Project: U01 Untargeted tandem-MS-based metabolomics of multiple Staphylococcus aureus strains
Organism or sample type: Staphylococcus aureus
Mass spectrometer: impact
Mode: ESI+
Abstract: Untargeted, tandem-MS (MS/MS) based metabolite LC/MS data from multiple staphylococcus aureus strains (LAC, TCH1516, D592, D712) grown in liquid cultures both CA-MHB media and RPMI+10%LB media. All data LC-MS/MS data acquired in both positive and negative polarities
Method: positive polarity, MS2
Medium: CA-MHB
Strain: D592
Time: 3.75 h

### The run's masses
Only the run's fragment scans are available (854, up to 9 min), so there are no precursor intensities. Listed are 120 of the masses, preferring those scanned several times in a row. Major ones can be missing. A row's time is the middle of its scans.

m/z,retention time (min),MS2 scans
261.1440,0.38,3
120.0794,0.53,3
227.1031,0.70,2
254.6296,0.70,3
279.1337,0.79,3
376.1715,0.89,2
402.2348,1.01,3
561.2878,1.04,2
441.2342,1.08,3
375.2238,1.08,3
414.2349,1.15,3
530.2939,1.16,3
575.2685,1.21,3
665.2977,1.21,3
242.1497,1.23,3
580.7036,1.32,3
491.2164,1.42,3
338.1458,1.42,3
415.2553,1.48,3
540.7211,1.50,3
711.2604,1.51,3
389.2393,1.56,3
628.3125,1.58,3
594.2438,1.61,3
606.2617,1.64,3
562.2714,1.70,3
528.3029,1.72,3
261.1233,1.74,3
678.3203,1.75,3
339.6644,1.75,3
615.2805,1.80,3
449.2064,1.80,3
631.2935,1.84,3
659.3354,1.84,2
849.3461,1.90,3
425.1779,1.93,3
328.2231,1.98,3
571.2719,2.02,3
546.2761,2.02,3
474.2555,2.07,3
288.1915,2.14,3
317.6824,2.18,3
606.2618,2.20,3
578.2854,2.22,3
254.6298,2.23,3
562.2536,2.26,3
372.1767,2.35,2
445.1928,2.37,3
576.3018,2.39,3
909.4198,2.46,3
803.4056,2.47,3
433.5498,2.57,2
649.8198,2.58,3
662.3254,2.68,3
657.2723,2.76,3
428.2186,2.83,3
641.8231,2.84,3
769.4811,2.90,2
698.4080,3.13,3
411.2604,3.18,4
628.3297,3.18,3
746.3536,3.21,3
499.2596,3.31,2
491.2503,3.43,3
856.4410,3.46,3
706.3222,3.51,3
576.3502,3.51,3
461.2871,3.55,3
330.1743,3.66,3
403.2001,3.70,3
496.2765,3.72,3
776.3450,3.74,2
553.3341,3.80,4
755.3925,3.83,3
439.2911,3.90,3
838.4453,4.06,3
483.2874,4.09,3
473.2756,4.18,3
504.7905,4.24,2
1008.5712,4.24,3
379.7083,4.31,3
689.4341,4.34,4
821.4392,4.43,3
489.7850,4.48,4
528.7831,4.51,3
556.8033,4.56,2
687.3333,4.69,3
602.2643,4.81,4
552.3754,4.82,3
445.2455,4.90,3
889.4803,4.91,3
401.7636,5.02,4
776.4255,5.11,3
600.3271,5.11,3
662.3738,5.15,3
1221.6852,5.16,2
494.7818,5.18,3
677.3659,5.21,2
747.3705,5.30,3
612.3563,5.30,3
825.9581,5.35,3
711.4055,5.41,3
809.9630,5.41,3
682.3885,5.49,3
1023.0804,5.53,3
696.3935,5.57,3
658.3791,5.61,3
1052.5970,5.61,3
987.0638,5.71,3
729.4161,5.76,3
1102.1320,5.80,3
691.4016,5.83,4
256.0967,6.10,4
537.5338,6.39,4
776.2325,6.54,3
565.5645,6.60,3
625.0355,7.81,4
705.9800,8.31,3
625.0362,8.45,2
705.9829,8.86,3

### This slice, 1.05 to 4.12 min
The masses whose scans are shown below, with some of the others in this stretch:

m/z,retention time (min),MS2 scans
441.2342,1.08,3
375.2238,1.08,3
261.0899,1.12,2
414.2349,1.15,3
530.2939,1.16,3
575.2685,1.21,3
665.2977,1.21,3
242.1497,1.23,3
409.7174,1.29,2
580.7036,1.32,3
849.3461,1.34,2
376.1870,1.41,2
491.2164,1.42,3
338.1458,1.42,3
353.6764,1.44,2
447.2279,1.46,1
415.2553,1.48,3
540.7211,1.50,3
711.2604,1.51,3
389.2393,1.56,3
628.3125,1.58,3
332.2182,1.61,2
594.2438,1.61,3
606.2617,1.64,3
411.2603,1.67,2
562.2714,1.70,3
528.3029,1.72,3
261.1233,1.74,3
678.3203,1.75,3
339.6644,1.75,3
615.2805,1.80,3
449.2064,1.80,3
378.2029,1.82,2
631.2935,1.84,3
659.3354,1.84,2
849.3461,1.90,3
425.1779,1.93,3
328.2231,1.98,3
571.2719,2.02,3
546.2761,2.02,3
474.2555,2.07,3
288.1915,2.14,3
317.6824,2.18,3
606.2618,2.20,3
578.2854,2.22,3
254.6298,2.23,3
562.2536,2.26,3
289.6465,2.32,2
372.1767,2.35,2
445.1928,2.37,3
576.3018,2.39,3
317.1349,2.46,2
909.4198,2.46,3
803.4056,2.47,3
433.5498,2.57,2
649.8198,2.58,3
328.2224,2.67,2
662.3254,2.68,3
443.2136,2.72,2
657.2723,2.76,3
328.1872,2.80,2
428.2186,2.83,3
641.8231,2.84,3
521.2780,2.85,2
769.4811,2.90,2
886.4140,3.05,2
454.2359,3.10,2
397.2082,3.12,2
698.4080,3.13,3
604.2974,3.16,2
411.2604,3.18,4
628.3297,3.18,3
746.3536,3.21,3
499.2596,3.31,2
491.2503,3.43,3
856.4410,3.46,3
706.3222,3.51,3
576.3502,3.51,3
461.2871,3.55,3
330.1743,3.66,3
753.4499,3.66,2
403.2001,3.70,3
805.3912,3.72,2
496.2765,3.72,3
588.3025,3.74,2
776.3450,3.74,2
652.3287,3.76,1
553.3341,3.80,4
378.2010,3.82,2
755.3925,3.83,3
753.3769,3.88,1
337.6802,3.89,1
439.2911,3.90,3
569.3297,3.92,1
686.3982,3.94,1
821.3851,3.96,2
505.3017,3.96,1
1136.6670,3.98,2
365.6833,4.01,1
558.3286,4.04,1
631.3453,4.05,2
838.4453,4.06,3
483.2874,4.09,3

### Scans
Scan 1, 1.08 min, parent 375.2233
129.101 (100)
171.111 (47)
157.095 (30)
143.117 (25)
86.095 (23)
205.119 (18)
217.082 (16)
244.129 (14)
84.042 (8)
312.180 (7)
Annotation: Ion C16H31N4O6+, likely [M+H]+ of C16H30N4O6; structure open.
Fragment ions: 244.129: C10H18N3O4+; 217.082: C8H13N2O5+; 171.111: C8H15N2O2+; 157.095: C7H13N2O2+; 143.117: C7H15N2O+; 129.101: C6H13N2O+; 86.095: C5H12N+

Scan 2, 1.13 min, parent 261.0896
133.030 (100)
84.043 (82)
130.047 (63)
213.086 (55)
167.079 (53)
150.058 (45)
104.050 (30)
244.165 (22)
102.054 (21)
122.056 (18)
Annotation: Likely PyroGlu-Met, CSCCC(NC(=O)C1CCC(=O)N1)C(=O)O or a close isomer (C10H16N2O4S, [M+H]+). A better scan would help confirm this.
Chance of each structure for C10H16N2O4S [M+H]+: PyroGlu-Met, CSCCC(NC(=O)C1CCC(=O)N1)C(=O)O (0.15); not listed (0.85)
Fragment ions: 213.086: C9H13N2O4+ (CH4S lost); 167.079: C8H11N2O2+ (C2H6O2S lost); 150.058: C5H12NO2S+; 133.030: C5H9O2S+; 104.050: C7H6N+; 102.054: C4H8NO2+; 84.043: C4H6NO+

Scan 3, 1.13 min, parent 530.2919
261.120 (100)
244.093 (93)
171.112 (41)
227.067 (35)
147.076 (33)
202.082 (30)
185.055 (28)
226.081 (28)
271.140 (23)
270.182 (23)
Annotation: Tentatively CCC(C)C(N)C(=O)NCC(=O)NC(C(=O)NC(CC(N)=O)C(=O)NC(CCC(N)=O)C(=O)O)C(C)C or a related isomer (C22H39N7O8, [M+H]+). Class: Polypeptides.
Chance of each structure for C22H39N7O8 [M+H]+: CCC(C)C(N)C(=O)NCC(=O)NC(C(=O)NC(CC(N)=O)C(=O)NC(CCC(N)=O)C(=O)O)C(C)C (0.14); CC(C)CC(N)C(=O)NCC(=O)NC(C(=O)NC(CC(N)=O)C(=O)NC(CCC(N)=O)C(=O)O)C(C)C (in silico) (0.03); not listed (0.83)
Fragment ions: 171.112: C8H15N2O2+; 147.076: C5H11N2O3+

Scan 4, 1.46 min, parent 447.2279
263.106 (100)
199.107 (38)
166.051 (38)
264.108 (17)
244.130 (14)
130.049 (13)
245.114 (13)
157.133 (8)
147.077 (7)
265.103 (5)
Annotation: Likely magnesium adduct ion: MgC15H36N4O8Na+.

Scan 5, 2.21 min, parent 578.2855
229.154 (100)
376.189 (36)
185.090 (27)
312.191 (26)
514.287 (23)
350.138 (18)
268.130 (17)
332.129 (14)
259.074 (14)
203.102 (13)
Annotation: Ion C24H44N5O9S+, likely [M+H]+ of C24H43N5O9S; structure open.
Fragment ions: 350.138: C13H24N3O6S+; 332.129: C13H22N3O5S+; 229.154: C11H21N2O3+; 203.102: C8H15N2O4+; 185.090: C8H13N2O3+

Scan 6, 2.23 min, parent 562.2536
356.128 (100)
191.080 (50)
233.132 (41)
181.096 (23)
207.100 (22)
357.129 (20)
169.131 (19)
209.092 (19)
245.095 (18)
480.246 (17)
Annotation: Ion C23H40N5O9S+, likely [M+H]+ of C23H39N5O9S; structure open. Class: Polypeptides.
Fragment ions: 209.092: C10H13N2O3+; 207.100: C12H15O3+; 191.080: C10H11N2O2+; 181.096: C9H13N2O2+

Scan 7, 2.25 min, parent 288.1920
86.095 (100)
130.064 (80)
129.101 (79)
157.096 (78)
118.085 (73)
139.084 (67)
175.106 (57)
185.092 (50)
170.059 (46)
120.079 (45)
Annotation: Ion C13H26N3O4+, likely [M+H]+ of C13H25N3O4; structure open. A better scan would help confirm this.
Chance of each structure for C13H25N3O4 [M+H]+: Leu-Gly-Val, CC(C)CC(N)C(=O)NCC(=O)NC(C(=O)O)C(C)C (0.16); Ile-Gly-Val, CCC(C)C(N)C(=O)NCC(=O)NC(C(=O)O)C(C)C (0.06); Gly-Ile-Val, CCC(C)C(NC(=O)CN)C(=O)NC(C(=O)O)C(C)C (0.06); Gly-Leu-Val, CC(C)CC(NC(=O)CN)C(=O)NC(C(=O)O)C(C)C (0.04); not listed (0.68)
Fragment ions: 185.092: C8H13N2O3+; 175.106: C7H15N2O3+; 157.096: C7H13N2O2+; 130.064: C9H8N+; 129.101: C6H13N2O+; 120.079: C8H10N+; 118.085: C5H12NO2+; 86.095: C5H12N+

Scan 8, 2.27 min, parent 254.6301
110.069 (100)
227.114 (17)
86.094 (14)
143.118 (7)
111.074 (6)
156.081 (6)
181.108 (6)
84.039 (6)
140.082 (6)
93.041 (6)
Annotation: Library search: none. No confident formula.

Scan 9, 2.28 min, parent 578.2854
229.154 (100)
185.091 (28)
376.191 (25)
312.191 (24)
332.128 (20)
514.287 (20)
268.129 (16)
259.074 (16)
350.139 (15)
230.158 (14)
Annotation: Ion C24H44N5O9S+, likely [M+H]+ of C24H43N5O9S; structure open.
Fragment ions: 350.139: C13H24N3O6S+; 332.128: C13H22N3O5S+; 268.129: C12H18N3O4+; 229.154: C11H21N2O3+; 185.091: C8H13N2O3+

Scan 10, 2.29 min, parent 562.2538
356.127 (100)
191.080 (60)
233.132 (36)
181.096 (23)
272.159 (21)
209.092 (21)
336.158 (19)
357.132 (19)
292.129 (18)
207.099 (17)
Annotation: Ion C23H40N5O9S+, likely [M+H]+ of C23H39N5O9S; structure open. Class: Polypeptides.
Fragment ions: 272.159: C12H22N3O4+; 209.092: C10H13N2O3+; 207.099: C12H15O3+; 191.080: C10H11N2O2+; 181.096: C9H13N2O2+

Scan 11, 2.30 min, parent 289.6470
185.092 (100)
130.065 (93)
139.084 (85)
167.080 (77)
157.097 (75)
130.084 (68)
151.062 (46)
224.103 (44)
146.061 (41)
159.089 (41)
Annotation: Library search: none. No confident formula.

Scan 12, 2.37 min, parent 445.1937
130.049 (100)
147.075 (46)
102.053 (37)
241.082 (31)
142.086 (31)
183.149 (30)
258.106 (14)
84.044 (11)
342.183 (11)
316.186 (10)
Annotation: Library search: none. No confident formula. Low-mass fragments fit 147.075 C5H11N2O3+, 102.053 C4H8NO2+.

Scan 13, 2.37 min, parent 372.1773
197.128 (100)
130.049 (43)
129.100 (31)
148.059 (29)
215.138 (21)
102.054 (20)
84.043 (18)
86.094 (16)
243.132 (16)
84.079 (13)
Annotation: Tentative composition C16H26N3O7+. A better scan would help confirm this.
Fragment ions: 243.132: C11H19N2O4+; 215.138: C10H19N2O3+; 197.128: C10H17N2O2+; 148.059: C5H10NO4+; 130.049: C5H8NO3+; 102.054: C4H8NO2+; 84.043: C4H6NO+

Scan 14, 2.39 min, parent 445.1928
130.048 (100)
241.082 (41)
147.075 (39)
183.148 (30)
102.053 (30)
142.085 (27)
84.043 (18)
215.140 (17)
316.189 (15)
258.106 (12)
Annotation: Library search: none. Candidate ion formulas, none certain: C18H29N4O9+ 0.08. Low-mass fragments fit 147.075 C5H11N2O3+.

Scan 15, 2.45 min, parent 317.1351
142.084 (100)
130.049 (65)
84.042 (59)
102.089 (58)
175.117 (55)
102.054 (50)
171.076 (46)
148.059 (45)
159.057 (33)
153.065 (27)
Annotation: Ion C13H21N2O7+, likely [M+H]+ of C13H20N2O7; structure open. Class: Carboxylic acids and derivatives. A better scan would help confirm this.
Fragment ions: 171.076: C7H11N2O3+; 153.065: C7H9N2O2+; 148.059: C5H10NO4+; 142.084: C7H12NO2+; 130.049: C5H8NO3+; 102.054: C4H8NO2+

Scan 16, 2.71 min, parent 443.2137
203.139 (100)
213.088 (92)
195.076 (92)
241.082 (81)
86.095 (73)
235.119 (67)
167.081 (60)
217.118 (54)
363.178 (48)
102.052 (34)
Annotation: Tentative composition C19H31N4O8+.
Fragment ions: 241.082: C10H13N2O5+; 217.118: C9H17N2O4+; 213.088: C9H13N2O4+; 203.139: C9H19N2O3+; 195.076: C9H11N2O3+; 167.081: C8H11N2O2+; 86.095: C5H12N+

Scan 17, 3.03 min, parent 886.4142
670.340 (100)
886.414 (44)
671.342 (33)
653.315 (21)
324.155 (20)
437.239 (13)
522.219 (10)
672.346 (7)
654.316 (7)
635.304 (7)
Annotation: Ion C37H60N9O16+, likely [M+H]+ of C37H59N9O16; structure open. A better scan would help confirm this.

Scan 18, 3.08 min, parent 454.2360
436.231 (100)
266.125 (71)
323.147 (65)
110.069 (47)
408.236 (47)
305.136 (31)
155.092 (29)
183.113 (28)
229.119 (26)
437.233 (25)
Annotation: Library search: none. No confident formula.

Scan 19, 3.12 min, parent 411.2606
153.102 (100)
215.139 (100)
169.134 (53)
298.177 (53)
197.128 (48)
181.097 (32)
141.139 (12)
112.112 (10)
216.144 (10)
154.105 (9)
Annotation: Ion C20H35N4O5+, likely [M+H]+ of C20H34N4O5; structure open.
Fragment ions: 215.139: C10H19N2O3+; 197.128: C10H17N2O2+; 181.097: C9H13N2O2+; 169.134: C9H17N2O+; 153.102: C8H13N2O+; 141.139: C8H17N2+; 112.112: C7H14N+

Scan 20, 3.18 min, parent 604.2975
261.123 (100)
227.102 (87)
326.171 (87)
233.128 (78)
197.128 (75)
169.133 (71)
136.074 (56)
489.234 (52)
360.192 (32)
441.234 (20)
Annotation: Likely beta-casochemotide-1, CC(C)C(NC(=O)C1CCCN1C(=O)C(N)Cc1ccc(O)cc1)C(=O)NC(CCC(=O)O)C(=O)N1CCCC1C(=O)O or a close isomer (C29H41N5O9, [M+H]+). Class: Polypeptides.
Fragment ions: 489.234: C24H33N4O7+; 261.123: C14H17N2O3+; 233.128: C13H17N2O2+; 227.102: C10H15N2O4+; 197.128: C10H17N2O2+; 169.133: C9H17N2O+; 136.074: C8H10NO+

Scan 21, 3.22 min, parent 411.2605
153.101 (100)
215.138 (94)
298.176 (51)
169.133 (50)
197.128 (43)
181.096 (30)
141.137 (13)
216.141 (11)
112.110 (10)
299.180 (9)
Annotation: Ion C20H35N4O5+, likely [M+H]+ of C20H34N4O5; structure open.
Fragment ions: 215.138: C10H19N2O3+; 197.128: C10H17N2O2+; 181.096: C9H13N2O2+; 169.133: C9H17N2O+; 153.101: C8H13N2O+; 141.137: C8H17N2+; 112.110: C7H14N+

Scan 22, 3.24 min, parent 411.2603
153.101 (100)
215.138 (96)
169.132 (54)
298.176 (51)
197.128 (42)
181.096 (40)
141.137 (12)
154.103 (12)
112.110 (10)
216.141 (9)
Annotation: Ion C20H35N4O5+, likely [M+H]+ of C20H34N4O5; structure open.
Fragment ions: 298.176: C14H24N3O4+; 215.138: C10H19N2O3+; 197.128: C10H17N2O2+; 181.096: C9H13N2O2+; 169.132: C9H17N2O+; 153.101: C8H13N2O+; 141.137: C8H17N2+

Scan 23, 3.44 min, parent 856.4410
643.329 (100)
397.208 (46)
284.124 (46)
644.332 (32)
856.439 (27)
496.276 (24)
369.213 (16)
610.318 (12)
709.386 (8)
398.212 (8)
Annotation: Ion C37H62N9O14+, likely [M+H]+ of C37H61N9O14; structure open. Class: Carboxylic acids and derivatives.
Chance of each structure for C37H61N9O14 [M+H]+: CCC(C)C(NC(=O)C(CCC(=O)O)NC(=O)CNC(=O)C1CCCN1C(=O)C(NC(=O)C(N)CC(N)=O)C(C)C)C(=O)NC(C(=O)NC(CCC(=O)O)C(=O)O)C(C)C (in silico) (0.07); CC(C)CC(NC(=O)C(CCC(=O)O)NC(=O)CNC(=O)C1CCCN1C(=O)C(NC(=O)C(N)CC(N)=O)C(C)C)C(=O)NC(C(=O)NC(CCC(=O)O)C(=O)O)C(C)C (in silico) (0.04); not listed (0.89)

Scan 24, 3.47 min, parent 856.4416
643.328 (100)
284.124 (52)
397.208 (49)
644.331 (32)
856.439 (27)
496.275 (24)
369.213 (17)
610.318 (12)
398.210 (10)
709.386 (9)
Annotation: Ion C37H62N9O14+, likely [M+H]+ of C37H61N9O14; structure open. Class: Carboxylic acids and derivatives.
Chance of each structure for C37H61N9O14 [M+H]+: CCC(C)C(NC(=O)C(CCC(=O)O)NC(=O)CNC(=O)C1CCCN1C(=O)C(NC(=O)C(N)CC(N)=O)C(C)C)C(=O)NC(C(=O)NC(CCC(=O)O)C(=O)O)C(C)C (in silico) (0.07); CC(C)CC(NC(=O)C(CCC(=O)O)NC(=O)CNC(=O)C1CCCN1C(=O)C(NC(=O)C(N)CC(N)=O)C(C)C)C(=O)NC(C(=O)NC(CCC(=O)O)C(=O)O)C(C)C (in silico) (0.04); not listed (0.89)

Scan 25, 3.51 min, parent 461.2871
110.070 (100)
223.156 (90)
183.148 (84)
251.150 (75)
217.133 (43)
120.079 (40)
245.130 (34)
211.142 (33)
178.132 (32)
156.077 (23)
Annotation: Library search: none. No confident formula.

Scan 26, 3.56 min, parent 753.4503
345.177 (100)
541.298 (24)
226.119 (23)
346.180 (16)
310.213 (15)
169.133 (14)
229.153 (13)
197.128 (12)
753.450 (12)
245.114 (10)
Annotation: Ion C35H61N8O10+, likely [M+H]+ of C35H60N8O10; structure open.
Chance of each structure for C35H60N8O10 [M+H]+: CC(C)CC(NC(=O)C(N)C(C)C)C(=O)N1CCCC1C(=O)NC(C(=O)N1CCCC1C(=O)NC(CCC(N)=O)C(=O)NC(C(=O)O)C(C)O)C(C)C (in silico) (0.06); CCC(C)C(NC(=O)C(N)C(C)C)C(=O)N1CCCC1C(=O)NC(C(=O)N1CCCC1C(=O)NC(CCC(N)=O)C(=O)NC(C(=O)O)C(C)O)C(C)C (in silico) (0.04); not listed (0.90)
Fragment ions: 753.450: precursor; 229.153: C11H21N2O3+; 226.119: C10H16N3O3+; 197.128: C10H17N2O2+; 169.133: C9H17N2O+

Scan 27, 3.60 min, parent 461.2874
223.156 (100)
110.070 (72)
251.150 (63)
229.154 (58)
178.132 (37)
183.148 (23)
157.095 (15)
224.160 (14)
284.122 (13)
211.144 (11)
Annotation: Tentative composition C23H37N6O4+.
Fragment ions: 251.150: C12H19N4O2+; 229.154: C11H21N2O3+; 211.144: C11H19N2O2+; 183.148: C10H19N2O+; 178.132: C10H16N3+; 157.095: C7H13N2O2+; 110.070: C5H8N3+

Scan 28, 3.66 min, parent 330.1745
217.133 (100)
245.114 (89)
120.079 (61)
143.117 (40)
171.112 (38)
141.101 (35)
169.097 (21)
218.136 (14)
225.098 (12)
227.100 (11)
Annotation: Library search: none. No confident formula.

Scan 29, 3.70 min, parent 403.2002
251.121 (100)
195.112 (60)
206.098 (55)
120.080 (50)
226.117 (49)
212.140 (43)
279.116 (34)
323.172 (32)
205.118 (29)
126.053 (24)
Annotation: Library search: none. No confident formula.

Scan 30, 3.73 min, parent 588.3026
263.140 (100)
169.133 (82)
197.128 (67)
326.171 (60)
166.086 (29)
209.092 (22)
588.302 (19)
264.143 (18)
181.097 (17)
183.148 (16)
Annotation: Likely CC(C)C(NC(=O)C1CCCN1)C(=O)NC(CCC(=O)O)C(=O)N1CCCC1C(=O)NC(Cc1ccccc1)C(=O)O or a close isomer (C29H41N5O8, [M+H]+). Class: Polypeptides.
Fragment ions: 588.302: precursor; 209.092: C10H13N2O3+; 197.128: C10H17N2O2+; 183.148: C10H19N2O+; 181.097: C9H13N2O2+; 169.133: C9H17N2O+; 166.086: C9H12NO2+

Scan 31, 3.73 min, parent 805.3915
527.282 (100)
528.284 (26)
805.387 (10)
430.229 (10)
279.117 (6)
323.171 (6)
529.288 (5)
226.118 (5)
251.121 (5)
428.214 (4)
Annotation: Ion C37H57N8O10S+, likely [M+H]+ of C37H56N8O10S; structure open.
Chance of each structure for C37H56N8O10S [M+H]+: CSCCC(N)C(=O)NC(Cc1ccccc1)C(=O)N1CCCC1C(=O)N1CCCC1C(=O)NC(CCC(N)=O)C(=O)NC(CO)C(=O)NC(C(=O)O)C(C)C (in silico) (0.21); not listed (0.79)
Fragment ions: 226.118: C10H16N3O3+

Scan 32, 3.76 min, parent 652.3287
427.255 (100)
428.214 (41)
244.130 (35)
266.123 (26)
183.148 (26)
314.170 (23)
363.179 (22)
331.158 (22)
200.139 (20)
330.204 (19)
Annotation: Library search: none. No confident formula.

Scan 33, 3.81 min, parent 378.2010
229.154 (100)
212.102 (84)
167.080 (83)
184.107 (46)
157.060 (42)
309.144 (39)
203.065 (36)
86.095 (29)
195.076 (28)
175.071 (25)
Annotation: Likely magnesium adduct ion: MgC18H30N2O5+.

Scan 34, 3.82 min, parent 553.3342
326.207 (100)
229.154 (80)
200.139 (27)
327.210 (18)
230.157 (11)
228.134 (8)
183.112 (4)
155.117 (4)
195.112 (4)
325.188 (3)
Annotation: Tentatively CCC(C)C(NC(=O)C(N)CC(N)=O)C(=O)N1CCCC1C(=O)N1CCCC1C(=O)NC(CC(C)C)C(=O)O or a related isomer (C26H44N6O7, [M+H]+). Class: Polypeptides.
Fragment ions: 229.154: C11H21N2O3+; 228.134: C10H18N3O3+; 200.139: C9H18N3O2+; 183.112: C9H15N2O2+

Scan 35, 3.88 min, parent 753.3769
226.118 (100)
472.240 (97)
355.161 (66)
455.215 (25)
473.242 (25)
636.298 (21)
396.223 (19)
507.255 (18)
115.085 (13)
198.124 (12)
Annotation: Ion C33H53N8O12+, likely [M+H]+ of C33H52N8O12; structure open.
Fragment ions: 226.118: C10H16N3O3+; 198.124: C9H16N3O2+

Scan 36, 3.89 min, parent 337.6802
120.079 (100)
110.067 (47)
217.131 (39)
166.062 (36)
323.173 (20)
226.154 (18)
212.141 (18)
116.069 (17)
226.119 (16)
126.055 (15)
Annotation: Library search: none. No confident formula. Low-mass fragments fit 126.055 C6H8NO2+, 116.069 C5H10NO2+.

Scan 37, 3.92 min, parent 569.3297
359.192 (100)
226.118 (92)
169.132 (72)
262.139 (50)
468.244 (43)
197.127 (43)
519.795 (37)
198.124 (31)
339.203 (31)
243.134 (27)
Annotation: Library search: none. No confident formula.

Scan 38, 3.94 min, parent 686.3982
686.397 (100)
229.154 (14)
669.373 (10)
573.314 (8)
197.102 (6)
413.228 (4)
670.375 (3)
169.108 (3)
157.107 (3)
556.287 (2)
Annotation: Tentatively CCC(C)C(NC(=O)C1CCCN1C(=O)C(Cc1ccccc1)NC(=O)C1CCCN1C(=O)CNC(=O)C(N)CCCNC(=N)N)C(=O)O or a related isomer (C33H51N9O7, [M+H]+). Class: Polypeptides.
Fragment ions: 686.397: precursor; 669.373: C33H49N8O7+ (NH3 lost); 229.154: C11H21N2O3+; 169.108: C7H13N4O+; 157.107: C6H13N4O+

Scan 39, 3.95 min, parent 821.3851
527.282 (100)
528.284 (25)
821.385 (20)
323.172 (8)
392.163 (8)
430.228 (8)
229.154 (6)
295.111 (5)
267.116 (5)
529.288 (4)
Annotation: Ion C37H57N8O11S+, likely [M+H]+ of C37H56N8O11S; structure open.
Chance of each structure for C37H56N8O11S [M+H]+: CC(C)C(NC(=O)C(CO)NC(=O)C(CCC(N)=O)NC(=O)C1CCCN1C(=O)C1CCCN1C(=O)C(Cc1ccccc1)NC(=O)C(N)CCS(C)=O)C(=O)O (in silico) (0.14); not listed (0.86)
Fragment ions: 821.385: precursor; 229.154: C11H21N2O3+

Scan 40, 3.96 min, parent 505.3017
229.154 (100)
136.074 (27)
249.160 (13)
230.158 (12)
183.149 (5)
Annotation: Tentatively CCC(C)C(NC(=O)C1CCCN1C(=O)C(NC(=O)C(N)Cc1ccc(O)cc1)C(C)CC)C(=O)O or a related isomer (C26H40N4O6, [M+H]+). Class: Polypeptides.
Chance of each structure for C26H40N4O6 [M+H]+: CCC(C)C(NC(=O)C1CCCN1C(=O)C(NC(=O)C(N)Cc1ccc(O)cc1)C(C)CC)C(=O)O (0.38); CCC(C)C(NC(=O)C1CCCN1C(=O)C(CC(C)C)NC(=O)C(N)Cc1ccc(O)cc1)C(=O)O (in silico) (0.03); CCC(C)C(NC(=O)C(N)Cc1ccc(O)cc1)C(=O)N1CCCC1C(=O)NC(CC(C)C)C(=O)O (in silico) (0.03); not listed (0.56)
Fragment ions: 249.160: C14H21N2O2+; 229.154: C11H21N2O3+; 183.149: C10H19N2O+; 136.074: C8H10NO+

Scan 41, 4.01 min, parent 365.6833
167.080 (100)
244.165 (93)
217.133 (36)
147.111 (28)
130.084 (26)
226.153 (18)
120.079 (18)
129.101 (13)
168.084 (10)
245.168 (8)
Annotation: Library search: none. No confident formula. Low-mass fragments fit 147.111 C6H15N2O2+.

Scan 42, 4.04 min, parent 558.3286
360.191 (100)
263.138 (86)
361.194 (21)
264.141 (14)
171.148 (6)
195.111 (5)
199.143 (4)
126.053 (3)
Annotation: Likely CC(C)C(N)C(=O)NC(C(=O)N1CCCC1C(=O)N1CCCC1C(=O)NC(Cc1ccccc1)C(=O)O)C(C)C or a close isomer (C29H43N5O6, [M+H]+). Class: Polypeptides.
Fragment ions: 360.191: C19H26N3O4+; 263.138: C14H19N2O3+; 199.143: C10H19N2O2+; 195.111: C10H15N2O2+; 171.148: C9H19N2O+

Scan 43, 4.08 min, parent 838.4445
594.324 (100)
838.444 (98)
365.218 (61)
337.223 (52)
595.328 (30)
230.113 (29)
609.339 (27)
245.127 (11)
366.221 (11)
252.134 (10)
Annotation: Tentatively CCC(C)C(NC(=O)C1CCCN1C(=O)CNC(=O)C1CCCN1C(=O)C(Cc1ccccc1)NC(=O)C1CCCN1)C(=O)N1CCCC1C(=O)NC(CC(N)=O)C(=O)O or a related isomer (C41H59N9O10, [M+H]+). Class: Peptidomimetics.
Fragment ions: 838.444: precursor; 252.134: C12H18N3O3+; 245.127: C14H17N2O2+

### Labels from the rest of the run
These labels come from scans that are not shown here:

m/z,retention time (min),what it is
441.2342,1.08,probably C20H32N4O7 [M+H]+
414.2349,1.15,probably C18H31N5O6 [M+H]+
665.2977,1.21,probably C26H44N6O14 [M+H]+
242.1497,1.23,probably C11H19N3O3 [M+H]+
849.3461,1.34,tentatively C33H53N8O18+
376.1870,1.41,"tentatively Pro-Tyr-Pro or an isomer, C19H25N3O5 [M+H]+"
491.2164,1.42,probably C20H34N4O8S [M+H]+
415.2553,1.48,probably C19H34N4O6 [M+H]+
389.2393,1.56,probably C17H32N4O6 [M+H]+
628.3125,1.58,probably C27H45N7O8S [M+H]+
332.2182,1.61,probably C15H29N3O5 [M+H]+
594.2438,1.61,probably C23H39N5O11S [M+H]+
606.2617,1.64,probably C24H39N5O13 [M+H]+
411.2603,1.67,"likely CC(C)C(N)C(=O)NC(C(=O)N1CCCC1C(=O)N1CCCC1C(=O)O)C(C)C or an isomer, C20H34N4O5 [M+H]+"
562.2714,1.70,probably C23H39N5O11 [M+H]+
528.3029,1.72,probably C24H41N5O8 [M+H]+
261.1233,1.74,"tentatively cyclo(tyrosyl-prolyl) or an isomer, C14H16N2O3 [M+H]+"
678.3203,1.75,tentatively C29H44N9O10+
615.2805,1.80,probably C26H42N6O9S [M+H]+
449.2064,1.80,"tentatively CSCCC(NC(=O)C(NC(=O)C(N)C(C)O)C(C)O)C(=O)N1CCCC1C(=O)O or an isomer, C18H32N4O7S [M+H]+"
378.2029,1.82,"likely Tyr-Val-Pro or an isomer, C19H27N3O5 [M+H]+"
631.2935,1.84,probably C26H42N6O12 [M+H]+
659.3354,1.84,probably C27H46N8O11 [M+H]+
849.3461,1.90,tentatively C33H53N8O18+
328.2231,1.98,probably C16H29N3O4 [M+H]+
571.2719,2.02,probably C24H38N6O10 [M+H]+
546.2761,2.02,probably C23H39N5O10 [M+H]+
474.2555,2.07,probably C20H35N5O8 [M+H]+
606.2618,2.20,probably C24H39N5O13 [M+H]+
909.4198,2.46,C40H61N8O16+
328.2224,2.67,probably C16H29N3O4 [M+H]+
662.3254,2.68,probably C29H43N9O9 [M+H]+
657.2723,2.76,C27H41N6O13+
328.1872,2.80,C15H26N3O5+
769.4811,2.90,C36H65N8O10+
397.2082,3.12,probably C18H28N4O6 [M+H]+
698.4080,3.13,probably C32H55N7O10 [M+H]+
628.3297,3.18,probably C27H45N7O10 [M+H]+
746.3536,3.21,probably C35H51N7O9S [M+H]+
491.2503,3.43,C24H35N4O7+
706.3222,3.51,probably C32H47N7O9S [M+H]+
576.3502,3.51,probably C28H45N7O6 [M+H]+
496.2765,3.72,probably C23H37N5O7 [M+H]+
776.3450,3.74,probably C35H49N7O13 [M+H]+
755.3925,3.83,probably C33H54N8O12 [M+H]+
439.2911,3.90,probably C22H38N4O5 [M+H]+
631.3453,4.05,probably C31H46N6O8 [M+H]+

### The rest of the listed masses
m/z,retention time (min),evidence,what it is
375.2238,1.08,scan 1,probably C16H30N4O6 [M+H]+
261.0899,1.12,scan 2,"likely PyroGlu-Met or an isomer, C10H16N2O4S [M+H]+"
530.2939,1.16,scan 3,"tentatively CCC(C)C(N)C(=O)NCC(=O)NC(C(=O)NC(CC(N)=O)C(=O)NC(CCC(N)=O)C(=O)O)C(C)C or an isomer, C22H39N7O8 [M+H]+"
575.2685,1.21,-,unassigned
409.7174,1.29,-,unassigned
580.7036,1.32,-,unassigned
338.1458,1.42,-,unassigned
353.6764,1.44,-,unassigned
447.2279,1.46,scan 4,probably a magnesium adduct ion
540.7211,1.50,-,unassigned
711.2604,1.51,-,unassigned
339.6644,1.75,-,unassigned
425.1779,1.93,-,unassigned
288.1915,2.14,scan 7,probably C13H25N3O4 [M+H]+
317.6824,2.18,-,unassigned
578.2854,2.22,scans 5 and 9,probably C24H43N5O9S [M+H]+
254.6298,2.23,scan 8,unassigned
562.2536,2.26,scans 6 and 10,probably C23H39N5O9S [M+H]+
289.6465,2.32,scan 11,unassigned
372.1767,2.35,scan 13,tentatively C16H26N3O7+
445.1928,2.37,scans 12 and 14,unassigned
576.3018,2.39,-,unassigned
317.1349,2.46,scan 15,probably C13H20N2O7 [M+H]+
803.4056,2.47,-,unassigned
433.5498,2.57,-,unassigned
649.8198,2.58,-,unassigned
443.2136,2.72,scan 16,tentatively C19H31N4O8+
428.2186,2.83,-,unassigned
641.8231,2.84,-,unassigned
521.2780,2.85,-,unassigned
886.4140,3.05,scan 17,probably C37H59N9O16 [M+H]+
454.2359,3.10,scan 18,unassigned
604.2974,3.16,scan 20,"likely beta-casochemotide-1 or an isomer, C29H41N5O9 [M+H]+"
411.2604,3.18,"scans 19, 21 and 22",probably C20H34N4O5 [M+H]+
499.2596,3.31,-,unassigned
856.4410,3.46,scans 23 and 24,probably C37H61N9O14 [M+H]+
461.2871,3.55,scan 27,tentatively C23H37N6O4+
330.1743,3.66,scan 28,unassigned
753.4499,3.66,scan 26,probably C35H60N8O10 [M+H]+
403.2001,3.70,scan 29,unassigned
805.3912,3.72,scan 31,probably C37H56N8O10S [M+H]+
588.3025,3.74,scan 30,"likely CC(C)C(NC(=O)C1CCCN1)C(=O)NC(CCC(=O)O)C(=O)N1CCCC1C(=O)NC(Cc1ccccc1)C(=O)O or an isomer, C29H41N5O8 [M+H]+"
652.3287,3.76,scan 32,unassigned
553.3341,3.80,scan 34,"tentatively CCC(C)C(NC(=O)C(N)CC(N)=O)C(=O)N1CCCC1C(=O)N1CCCC1C(=O)NC(CC(C)C)C(=O)O or an isomer, C26H44N6O7 [M+H]+"
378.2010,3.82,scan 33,probably a magnesium adduct ion
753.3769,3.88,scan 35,probably C33H52N8O12 [M+H]+
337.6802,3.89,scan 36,unassigned
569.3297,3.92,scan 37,unassigned
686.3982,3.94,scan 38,"tentatively CCC(C)C(NC(=O)C1CCCN1C(=O)C(Cc1ccccc1)NC(=O)C1CCCN1C(=O)CNC(=O)C(N)CCCNC(=N)N)C(=O)O or an isomer, C33H51N9O7 [M+H]+"
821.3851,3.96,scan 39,probably C37H56N8O11S [M+H]+
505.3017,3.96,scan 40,"tentatively CCC(C)C(NC(=O)C1CCCN1C(=O)C(NC(=O)C(N)Cc1ccc(O)cc1)C(C)CC)C(=O)O or an isomer, C26H40N4O6 [M+H]+"
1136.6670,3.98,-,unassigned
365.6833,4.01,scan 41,unassigned
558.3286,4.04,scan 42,"likely CC(C)C(N)C(=O)NC(C(=O)N1CCCC1C(=O)N1CCCC1C(=O)NC(Cc1ccccc1)C(=O)O)C(C)C or an isomer, C29H43N5O6 [M+H]+"
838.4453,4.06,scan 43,"tentatively CCC(C)C(NC(=O)C1CCCN1C(=O)CNC(=O)C1CCCN1C(=O)C(Cc1ccccc1)NC(=O)C1CCCN1)C(=O)N1CCCC1C(=O)NC(CC(N)=O)C(=O)O or an isomer, C41H59N9O10 [M+H]+"
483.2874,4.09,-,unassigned